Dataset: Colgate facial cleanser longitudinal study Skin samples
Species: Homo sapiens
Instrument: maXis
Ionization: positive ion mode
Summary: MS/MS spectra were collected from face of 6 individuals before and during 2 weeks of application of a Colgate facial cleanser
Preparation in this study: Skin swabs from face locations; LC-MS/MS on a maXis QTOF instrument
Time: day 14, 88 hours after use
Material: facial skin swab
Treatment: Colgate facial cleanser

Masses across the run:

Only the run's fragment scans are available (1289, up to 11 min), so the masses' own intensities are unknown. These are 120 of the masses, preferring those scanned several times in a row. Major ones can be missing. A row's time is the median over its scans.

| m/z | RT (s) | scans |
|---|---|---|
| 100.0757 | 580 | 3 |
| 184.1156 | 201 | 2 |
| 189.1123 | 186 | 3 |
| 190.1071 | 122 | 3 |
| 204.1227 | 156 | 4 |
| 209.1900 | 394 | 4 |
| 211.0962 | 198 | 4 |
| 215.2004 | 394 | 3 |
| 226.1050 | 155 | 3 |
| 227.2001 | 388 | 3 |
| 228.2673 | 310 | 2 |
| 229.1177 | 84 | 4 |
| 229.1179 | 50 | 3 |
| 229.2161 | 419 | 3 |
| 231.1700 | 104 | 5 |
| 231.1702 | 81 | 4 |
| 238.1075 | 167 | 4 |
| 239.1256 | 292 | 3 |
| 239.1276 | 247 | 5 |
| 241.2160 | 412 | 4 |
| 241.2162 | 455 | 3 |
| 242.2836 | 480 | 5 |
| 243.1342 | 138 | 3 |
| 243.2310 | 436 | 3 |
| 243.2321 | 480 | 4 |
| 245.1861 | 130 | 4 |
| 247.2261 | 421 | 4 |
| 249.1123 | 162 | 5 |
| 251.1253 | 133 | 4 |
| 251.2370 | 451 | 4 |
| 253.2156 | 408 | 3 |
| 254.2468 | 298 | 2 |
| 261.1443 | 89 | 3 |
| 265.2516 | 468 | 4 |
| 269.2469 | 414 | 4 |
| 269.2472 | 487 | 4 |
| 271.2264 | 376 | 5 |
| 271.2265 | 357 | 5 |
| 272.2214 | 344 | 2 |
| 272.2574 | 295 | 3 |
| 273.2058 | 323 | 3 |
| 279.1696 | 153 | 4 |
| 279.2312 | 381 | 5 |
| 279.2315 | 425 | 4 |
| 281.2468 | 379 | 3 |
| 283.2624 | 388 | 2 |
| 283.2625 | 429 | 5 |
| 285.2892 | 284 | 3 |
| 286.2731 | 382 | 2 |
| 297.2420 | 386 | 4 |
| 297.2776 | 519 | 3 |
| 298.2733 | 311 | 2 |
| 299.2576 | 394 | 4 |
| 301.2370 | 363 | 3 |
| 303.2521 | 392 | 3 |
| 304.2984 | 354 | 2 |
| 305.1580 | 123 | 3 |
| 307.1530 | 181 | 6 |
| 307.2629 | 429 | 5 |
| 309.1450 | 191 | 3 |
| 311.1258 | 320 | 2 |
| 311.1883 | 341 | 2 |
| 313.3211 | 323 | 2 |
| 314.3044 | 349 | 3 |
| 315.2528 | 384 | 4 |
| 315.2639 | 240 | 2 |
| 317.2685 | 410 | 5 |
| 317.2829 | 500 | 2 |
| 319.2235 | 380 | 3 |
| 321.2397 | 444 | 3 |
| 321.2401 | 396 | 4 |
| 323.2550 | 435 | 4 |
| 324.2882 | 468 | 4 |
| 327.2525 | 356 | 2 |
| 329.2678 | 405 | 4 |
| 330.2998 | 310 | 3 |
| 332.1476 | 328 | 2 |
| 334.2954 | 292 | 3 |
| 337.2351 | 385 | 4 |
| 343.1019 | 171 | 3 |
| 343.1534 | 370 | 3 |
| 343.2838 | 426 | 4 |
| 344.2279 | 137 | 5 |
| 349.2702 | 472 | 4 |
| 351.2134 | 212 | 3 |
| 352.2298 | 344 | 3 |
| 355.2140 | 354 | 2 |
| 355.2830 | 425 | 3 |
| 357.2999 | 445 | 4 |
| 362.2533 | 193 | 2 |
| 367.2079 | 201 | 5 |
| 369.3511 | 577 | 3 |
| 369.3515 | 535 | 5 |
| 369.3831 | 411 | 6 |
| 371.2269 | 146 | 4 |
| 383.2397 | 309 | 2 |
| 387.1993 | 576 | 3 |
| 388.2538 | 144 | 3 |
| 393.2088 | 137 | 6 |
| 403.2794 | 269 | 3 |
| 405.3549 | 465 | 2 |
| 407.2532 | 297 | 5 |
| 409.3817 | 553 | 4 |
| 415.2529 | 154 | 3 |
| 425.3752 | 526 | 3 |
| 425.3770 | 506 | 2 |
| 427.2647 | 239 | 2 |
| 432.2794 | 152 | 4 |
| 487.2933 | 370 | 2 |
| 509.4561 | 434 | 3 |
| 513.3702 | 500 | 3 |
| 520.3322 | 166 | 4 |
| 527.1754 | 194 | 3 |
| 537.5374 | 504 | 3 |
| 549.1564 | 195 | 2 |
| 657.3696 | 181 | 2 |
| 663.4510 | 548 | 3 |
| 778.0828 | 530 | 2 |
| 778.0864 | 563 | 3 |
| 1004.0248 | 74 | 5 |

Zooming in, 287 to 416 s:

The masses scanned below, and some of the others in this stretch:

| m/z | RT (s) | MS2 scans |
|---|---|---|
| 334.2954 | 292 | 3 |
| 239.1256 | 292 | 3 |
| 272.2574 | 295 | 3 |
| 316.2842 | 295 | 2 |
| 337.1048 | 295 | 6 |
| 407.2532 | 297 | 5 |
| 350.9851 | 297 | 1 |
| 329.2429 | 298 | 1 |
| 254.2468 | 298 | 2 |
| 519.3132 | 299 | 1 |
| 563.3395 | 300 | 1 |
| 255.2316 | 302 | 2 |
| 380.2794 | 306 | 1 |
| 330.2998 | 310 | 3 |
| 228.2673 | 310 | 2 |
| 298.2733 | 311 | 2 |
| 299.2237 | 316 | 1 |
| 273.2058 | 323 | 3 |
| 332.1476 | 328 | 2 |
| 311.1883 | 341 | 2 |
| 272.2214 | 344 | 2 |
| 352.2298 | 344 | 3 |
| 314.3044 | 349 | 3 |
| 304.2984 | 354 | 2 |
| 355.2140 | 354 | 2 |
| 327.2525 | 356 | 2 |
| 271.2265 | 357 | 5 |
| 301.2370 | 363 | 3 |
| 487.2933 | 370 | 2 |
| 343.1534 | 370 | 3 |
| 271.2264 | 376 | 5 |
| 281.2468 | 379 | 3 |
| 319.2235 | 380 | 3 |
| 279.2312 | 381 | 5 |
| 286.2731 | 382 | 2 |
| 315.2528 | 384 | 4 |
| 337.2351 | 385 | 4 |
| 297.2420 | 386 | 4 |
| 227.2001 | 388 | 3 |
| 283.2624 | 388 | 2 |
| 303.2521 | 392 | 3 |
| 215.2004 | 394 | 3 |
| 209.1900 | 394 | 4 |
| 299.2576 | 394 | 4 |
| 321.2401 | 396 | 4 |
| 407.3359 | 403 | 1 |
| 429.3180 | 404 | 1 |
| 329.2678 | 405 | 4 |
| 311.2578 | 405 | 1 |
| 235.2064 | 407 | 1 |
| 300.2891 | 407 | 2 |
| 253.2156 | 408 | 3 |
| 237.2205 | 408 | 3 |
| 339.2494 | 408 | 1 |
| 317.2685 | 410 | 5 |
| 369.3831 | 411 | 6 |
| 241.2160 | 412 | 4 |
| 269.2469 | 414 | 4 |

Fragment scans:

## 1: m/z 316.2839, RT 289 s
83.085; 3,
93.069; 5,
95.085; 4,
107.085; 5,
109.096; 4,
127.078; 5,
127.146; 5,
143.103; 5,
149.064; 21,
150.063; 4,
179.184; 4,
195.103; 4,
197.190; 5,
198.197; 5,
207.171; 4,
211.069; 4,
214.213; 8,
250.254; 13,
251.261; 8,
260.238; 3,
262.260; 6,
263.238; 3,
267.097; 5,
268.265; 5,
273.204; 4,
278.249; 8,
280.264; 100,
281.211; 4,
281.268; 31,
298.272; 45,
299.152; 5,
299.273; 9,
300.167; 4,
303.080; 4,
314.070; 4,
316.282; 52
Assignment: Ion C18H38NO3+, likely [M+H]+ of C18H37NO3; structure open.
Peaks:
- 93.069 C7H9+
- 107.085 C8H11+
- 197.190 C13H25O+
- 250.254 C17H32N+
- 268.265 C17H34NO+ (loss of CH4O2)
- 280.264 C18H34NO+ (loss of 2 H2O)
- 298.272 C18H36NO2+ (loss of H2O)
- 316.282 precursor

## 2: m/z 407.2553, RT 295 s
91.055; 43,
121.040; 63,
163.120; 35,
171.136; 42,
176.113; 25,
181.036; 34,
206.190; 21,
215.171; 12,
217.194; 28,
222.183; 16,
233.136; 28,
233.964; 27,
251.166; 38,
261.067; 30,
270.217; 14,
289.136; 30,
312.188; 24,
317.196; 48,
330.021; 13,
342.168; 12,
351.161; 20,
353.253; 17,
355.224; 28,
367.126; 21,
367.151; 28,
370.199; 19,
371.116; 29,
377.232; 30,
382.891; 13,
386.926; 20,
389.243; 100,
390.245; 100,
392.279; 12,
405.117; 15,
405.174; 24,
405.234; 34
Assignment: Precursor loses H2O to 389.243. Fragments with one fitting formula: 91.055 C7H7+.

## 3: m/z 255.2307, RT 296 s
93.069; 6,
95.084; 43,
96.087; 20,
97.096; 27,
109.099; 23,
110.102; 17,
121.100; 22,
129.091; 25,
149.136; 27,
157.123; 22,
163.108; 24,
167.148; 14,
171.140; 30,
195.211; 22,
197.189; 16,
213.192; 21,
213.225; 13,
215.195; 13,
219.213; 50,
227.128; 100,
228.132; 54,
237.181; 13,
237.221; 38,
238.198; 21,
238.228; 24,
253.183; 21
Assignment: Ion C16H31O2+, likely [M+H]+ of C16H30O2; structure open.

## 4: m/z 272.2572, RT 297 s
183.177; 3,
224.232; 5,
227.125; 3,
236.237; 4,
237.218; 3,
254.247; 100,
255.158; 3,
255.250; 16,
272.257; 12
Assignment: Ion C16H34NO2+, likely [M+H]+ of C16H33NO2; structure open. This scan alone may not settle the call.
Peaks:
- 236.237 C16H30N+ (loss of 2 H2O)
- 254.247 C16H32NO+ (loss of H2O)
- 272.257 precursor

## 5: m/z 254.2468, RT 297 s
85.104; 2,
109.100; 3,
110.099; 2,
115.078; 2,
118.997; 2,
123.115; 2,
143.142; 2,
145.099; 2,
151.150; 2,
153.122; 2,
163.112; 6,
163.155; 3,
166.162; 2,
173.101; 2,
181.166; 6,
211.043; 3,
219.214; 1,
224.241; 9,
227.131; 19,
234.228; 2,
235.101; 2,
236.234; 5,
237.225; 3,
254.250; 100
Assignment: Tentative composition C16H32NO+.

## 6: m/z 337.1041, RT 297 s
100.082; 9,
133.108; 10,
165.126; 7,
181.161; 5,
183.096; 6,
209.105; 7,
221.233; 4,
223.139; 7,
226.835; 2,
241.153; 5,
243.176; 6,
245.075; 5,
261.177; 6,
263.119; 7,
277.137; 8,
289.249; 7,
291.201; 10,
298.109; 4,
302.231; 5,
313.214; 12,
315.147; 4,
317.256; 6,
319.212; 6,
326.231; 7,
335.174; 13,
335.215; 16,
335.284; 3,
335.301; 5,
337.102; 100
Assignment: Tentative composition C18H18NaO5+. This ion alone may not settle the call.

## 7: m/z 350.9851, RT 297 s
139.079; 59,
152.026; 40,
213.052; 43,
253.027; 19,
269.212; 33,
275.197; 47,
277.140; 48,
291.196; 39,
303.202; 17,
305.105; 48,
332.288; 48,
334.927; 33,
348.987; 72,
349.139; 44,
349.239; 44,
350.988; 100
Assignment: Tentative composition C10H13KN2NaO4S2+. This ion alone may not settle the call.

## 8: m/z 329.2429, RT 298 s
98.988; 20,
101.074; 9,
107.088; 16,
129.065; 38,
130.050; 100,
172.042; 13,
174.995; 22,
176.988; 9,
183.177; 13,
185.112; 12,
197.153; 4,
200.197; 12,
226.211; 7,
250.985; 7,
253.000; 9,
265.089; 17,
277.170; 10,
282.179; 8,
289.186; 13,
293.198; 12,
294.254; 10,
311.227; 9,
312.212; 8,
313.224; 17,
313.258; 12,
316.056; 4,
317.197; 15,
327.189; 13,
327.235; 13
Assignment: Tentatively 5-amino-2-(dodecanoylamino)-5-oxopentanoic acid, CCCCCCCCCCCC(=O)NC(CCC(N)=O)C(=O)O or a related isomer (C17H32N2O4, [M+H]+).

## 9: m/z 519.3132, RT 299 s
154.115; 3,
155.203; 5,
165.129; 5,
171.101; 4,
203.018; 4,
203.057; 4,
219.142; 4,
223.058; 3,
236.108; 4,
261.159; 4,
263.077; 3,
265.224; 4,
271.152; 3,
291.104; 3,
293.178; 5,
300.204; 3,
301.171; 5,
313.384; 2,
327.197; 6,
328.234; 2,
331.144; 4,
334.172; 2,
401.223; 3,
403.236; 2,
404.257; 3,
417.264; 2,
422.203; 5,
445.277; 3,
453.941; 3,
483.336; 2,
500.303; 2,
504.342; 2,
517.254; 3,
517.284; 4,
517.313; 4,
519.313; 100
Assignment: Tentative composition C24H48NaO10+. This ion alone may not settle the call.

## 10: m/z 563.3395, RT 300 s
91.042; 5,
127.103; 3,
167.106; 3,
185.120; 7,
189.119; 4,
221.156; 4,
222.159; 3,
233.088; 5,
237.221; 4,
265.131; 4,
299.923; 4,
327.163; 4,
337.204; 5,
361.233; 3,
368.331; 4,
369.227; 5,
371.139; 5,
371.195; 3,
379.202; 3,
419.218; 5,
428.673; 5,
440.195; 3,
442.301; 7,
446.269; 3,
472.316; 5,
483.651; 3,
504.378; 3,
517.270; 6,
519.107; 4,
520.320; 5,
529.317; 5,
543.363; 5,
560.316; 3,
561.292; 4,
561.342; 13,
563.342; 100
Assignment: The ion is C26H52NaO11+. This ion alone may not settle the call.

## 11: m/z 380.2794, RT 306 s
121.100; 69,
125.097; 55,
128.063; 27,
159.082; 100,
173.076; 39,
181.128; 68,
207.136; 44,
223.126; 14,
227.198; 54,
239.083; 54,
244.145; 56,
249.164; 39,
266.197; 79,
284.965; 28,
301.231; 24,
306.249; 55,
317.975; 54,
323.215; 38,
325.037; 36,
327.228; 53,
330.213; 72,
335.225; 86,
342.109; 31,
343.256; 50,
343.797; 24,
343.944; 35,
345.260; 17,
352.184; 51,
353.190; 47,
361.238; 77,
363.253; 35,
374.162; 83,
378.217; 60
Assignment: Precursor loses NH3 to 363.253. Fragments with one fitting formula: 125.097 C8H13O+.

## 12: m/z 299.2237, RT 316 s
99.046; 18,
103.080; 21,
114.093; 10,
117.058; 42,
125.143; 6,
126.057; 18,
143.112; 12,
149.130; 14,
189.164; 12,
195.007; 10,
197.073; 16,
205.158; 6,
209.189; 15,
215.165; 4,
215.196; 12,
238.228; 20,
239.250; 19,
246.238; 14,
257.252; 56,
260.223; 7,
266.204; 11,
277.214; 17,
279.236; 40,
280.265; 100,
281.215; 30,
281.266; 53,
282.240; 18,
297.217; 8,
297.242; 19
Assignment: Tentative composition C17H31O4+. This scan alone may not settle the call. Much of the strong signal is not assigned to this ion.

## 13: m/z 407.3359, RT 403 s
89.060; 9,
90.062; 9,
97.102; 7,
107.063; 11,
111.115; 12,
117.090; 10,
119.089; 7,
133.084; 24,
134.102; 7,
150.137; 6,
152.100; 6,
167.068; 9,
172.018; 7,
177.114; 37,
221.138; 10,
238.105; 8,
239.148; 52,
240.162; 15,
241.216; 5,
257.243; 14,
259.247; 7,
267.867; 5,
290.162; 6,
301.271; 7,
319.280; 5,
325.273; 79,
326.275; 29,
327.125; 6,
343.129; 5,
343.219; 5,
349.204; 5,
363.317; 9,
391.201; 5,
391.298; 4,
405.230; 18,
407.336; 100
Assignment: Tentatively Laureth-5, CCCCCCCCCCCCOCCOCCOCCOCCOCCO or a related isomer (C22H46O6, [M+H]+).

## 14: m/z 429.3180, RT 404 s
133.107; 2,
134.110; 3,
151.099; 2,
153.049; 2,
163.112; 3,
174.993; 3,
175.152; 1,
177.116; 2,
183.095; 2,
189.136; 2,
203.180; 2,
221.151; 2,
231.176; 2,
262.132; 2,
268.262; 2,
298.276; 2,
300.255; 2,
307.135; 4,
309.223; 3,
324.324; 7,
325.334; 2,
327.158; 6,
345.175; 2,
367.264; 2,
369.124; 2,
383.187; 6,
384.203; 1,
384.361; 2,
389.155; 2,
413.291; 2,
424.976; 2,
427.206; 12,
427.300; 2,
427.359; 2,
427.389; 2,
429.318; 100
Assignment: Comes out with scan 13, and together they fit one molecule, C22H46O6, as [M+H]+ there and [M+Na]+ here. The ion is then C22H46NaO6+.

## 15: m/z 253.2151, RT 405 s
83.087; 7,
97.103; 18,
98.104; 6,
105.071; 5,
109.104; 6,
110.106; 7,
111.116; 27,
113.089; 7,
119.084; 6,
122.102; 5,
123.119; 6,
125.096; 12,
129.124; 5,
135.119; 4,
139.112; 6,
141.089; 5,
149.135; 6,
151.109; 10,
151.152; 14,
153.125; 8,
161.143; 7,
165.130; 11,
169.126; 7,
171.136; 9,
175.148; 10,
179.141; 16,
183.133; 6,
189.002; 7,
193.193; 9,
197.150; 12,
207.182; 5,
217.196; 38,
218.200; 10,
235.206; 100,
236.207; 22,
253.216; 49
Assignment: Ion C16H29O2+, likely [M+H]+ of C16H28O2; structure open. This scan alone may not settle the call.
Peaks:
- 105.071 C8H9+
- 111.116 C8H15+
- 119.084 C9H11+
- 125.096 C8H13O+
- 139.112 C9H15O+
- 175.148 C13H19+
- 193.193 C14H25+ (loss of C2H4O2)
- 217.196 C16H25+ (loss of 2 H2O)
- 235.206 C16H27O+ (loss of H2O)
- 253.216 precursor

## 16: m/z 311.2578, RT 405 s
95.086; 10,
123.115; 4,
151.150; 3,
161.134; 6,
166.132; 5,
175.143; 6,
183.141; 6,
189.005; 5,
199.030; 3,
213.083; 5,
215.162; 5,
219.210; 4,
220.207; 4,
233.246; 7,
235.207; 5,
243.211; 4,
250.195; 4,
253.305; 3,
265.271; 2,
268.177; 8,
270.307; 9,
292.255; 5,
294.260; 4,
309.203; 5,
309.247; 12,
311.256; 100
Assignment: Tentative composition C19H35O3+.

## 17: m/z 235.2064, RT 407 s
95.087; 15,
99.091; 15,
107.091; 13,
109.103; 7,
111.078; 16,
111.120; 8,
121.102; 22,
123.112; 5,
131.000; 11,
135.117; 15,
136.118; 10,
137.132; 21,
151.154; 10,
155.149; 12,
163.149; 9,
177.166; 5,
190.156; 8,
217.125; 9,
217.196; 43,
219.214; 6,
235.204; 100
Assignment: Appears at about the same time as scan 15, and the two masses fit one molecule, C16H28O2, as [M+H]+ there and [M+H-H2O]+ here. The ion is then C16H27O+.

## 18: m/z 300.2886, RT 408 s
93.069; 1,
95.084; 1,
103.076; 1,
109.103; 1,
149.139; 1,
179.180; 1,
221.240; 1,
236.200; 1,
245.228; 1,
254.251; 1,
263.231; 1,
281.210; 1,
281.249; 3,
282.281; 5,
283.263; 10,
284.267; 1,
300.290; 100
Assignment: The ion is C18H38NO2+. This scan alone may not settle the call.

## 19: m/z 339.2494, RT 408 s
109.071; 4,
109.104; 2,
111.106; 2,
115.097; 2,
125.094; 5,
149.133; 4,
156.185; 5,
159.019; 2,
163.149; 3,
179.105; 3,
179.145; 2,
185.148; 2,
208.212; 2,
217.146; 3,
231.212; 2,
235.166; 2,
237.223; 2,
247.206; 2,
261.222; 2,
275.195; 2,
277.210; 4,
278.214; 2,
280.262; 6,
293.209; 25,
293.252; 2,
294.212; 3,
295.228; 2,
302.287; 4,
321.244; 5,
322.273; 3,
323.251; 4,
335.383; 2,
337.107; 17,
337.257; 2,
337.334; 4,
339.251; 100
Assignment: The ion is C20H35O4+. This scan alone may not settle the call.

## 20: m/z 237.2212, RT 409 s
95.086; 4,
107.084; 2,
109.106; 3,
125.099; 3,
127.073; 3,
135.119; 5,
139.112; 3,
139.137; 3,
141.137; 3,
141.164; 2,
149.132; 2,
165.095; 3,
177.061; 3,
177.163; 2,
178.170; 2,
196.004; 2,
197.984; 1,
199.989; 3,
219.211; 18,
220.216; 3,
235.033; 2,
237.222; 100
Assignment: Ion C16H29O+, likely [M+H]+ of C16H28O; structure open.

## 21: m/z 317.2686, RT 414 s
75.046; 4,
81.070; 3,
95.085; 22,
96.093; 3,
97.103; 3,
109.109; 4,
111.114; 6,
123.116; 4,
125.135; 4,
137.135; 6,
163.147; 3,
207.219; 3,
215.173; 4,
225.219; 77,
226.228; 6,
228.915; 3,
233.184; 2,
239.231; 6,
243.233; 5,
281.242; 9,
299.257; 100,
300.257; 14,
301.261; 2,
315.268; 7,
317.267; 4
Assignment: Probably MG 15:0, C18H36O4, as [M+H]+.
Peaks:
- 95.085 C7H11+
- 225.219 C15H29O+ (loss of C3H8O3)
- 243.233 C15H31O2+ (loss of C3H6O2)
- 299.257 C18H35O3+ (loss of H2O)
- 317.267 precursor

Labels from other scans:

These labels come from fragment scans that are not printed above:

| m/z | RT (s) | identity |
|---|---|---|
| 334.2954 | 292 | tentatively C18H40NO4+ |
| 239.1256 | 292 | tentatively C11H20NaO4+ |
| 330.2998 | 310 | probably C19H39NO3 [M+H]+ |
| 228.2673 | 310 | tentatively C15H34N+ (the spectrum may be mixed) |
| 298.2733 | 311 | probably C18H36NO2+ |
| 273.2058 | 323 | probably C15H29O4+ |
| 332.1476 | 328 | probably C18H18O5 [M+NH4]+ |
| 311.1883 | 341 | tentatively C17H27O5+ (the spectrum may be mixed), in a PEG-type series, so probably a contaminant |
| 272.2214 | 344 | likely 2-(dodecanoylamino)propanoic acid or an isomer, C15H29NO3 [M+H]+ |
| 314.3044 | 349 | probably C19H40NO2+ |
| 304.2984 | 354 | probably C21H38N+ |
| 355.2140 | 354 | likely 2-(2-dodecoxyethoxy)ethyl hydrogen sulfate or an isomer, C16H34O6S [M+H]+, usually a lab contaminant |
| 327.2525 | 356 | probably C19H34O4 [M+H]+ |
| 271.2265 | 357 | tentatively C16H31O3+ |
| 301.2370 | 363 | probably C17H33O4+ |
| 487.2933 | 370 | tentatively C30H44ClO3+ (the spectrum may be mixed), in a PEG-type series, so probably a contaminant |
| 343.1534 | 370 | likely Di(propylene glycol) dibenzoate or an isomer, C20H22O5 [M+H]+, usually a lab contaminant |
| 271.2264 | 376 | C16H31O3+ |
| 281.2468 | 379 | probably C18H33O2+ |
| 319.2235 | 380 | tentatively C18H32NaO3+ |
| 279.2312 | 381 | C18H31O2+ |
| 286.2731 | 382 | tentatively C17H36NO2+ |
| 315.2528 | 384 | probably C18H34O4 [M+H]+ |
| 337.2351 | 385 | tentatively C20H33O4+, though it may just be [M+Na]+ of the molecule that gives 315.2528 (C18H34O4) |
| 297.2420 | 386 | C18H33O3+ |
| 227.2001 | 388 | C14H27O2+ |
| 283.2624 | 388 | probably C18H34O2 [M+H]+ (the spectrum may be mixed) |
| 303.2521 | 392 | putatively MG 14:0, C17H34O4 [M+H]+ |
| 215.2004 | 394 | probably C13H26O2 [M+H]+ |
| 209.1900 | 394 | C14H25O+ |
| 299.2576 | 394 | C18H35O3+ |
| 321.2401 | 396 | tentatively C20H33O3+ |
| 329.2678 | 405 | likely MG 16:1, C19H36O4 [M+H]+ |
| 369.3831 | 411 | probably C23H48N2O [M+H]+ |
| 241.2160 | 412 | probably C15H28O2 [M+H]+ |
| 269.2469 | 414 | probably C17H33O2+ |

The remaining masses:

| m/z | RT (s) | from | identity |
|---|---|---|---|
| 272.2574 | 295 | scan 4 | probably C16H33NO2 [M+H]+ |
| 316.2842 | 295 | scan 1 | probably C18H37NO3 [M+H]+ |
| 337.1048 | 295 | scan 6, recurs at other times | tentatively C18H18NaO5+ (perhaps background, or a peak's tail) |
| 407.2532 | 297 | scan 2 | unassigned |
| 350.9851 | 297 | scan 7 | tentatively C10H13KN2NaO4S2+ |
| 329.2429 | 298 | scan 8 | tentatively 5-amino-2-(dodecanoylamino)-5-oxopentanoic acid or an isomer, C17H32N2O4 [M+H]+ |
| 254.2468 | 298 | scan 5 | tentatively C16H32NO+ |
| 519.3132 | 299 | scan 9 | tentatively C24H48NaO10+ |
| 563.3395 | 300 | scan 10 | probably C26H52NaO11+ |
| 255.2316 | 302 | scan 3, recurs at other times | probably C16H30O2 [M+H]+ (perhaps background, or a peak's tail) |
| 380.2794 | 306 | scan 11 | unassigned |
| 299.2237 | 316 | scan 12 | tentatively C17H31O4+ (the spectrum may be mixed) |
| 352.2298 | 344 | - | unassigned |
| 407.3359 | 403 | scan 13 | tentatively Laureth-5 or an isomer, C22H46O6 [M+H]+, usually a lab contaminant |
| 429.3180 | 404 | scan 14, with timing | probably [M+Na]+ of the molecule that gives 407.3359 (tentatively Laureth-5 or an isomer), usually a lab contaminant |
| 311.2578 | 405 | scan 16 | tentatively C19H35O3+ |
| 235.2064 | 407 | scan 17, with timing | probably [M+H-H2O]+ of the molecule that gives 253.2156 (C16H28O2) |
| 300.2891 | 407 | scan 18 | probably C18H38NO2+ |
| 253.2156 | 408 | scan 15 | probably C16H28O2 [M+H]+ |
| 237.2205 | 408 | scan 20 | probably C16H28O [M+H]+ |
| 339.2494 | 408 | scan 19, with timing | probably C20H35O4+, though it may just be [M+Na]+ of the molecule that gives 317.2685 (likely MG 15:0) |
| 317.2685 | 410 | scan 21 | likely MG 15:0, C18H36O4 [M+H]+ |

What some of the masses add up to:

- At 403 s, 2 masses probably come from one molecule, tentatively Laureth-5 or an isomer (C22H46O6), usually a lab contaminant: 407.3359 [M+H]+ and 429.3180 [M+Na]+.
- At 408 s, 2 masses probably come from one molecule, C16H28O2: 253.2156 [M+H]+ and 235.2064 [M+H-H2O]+.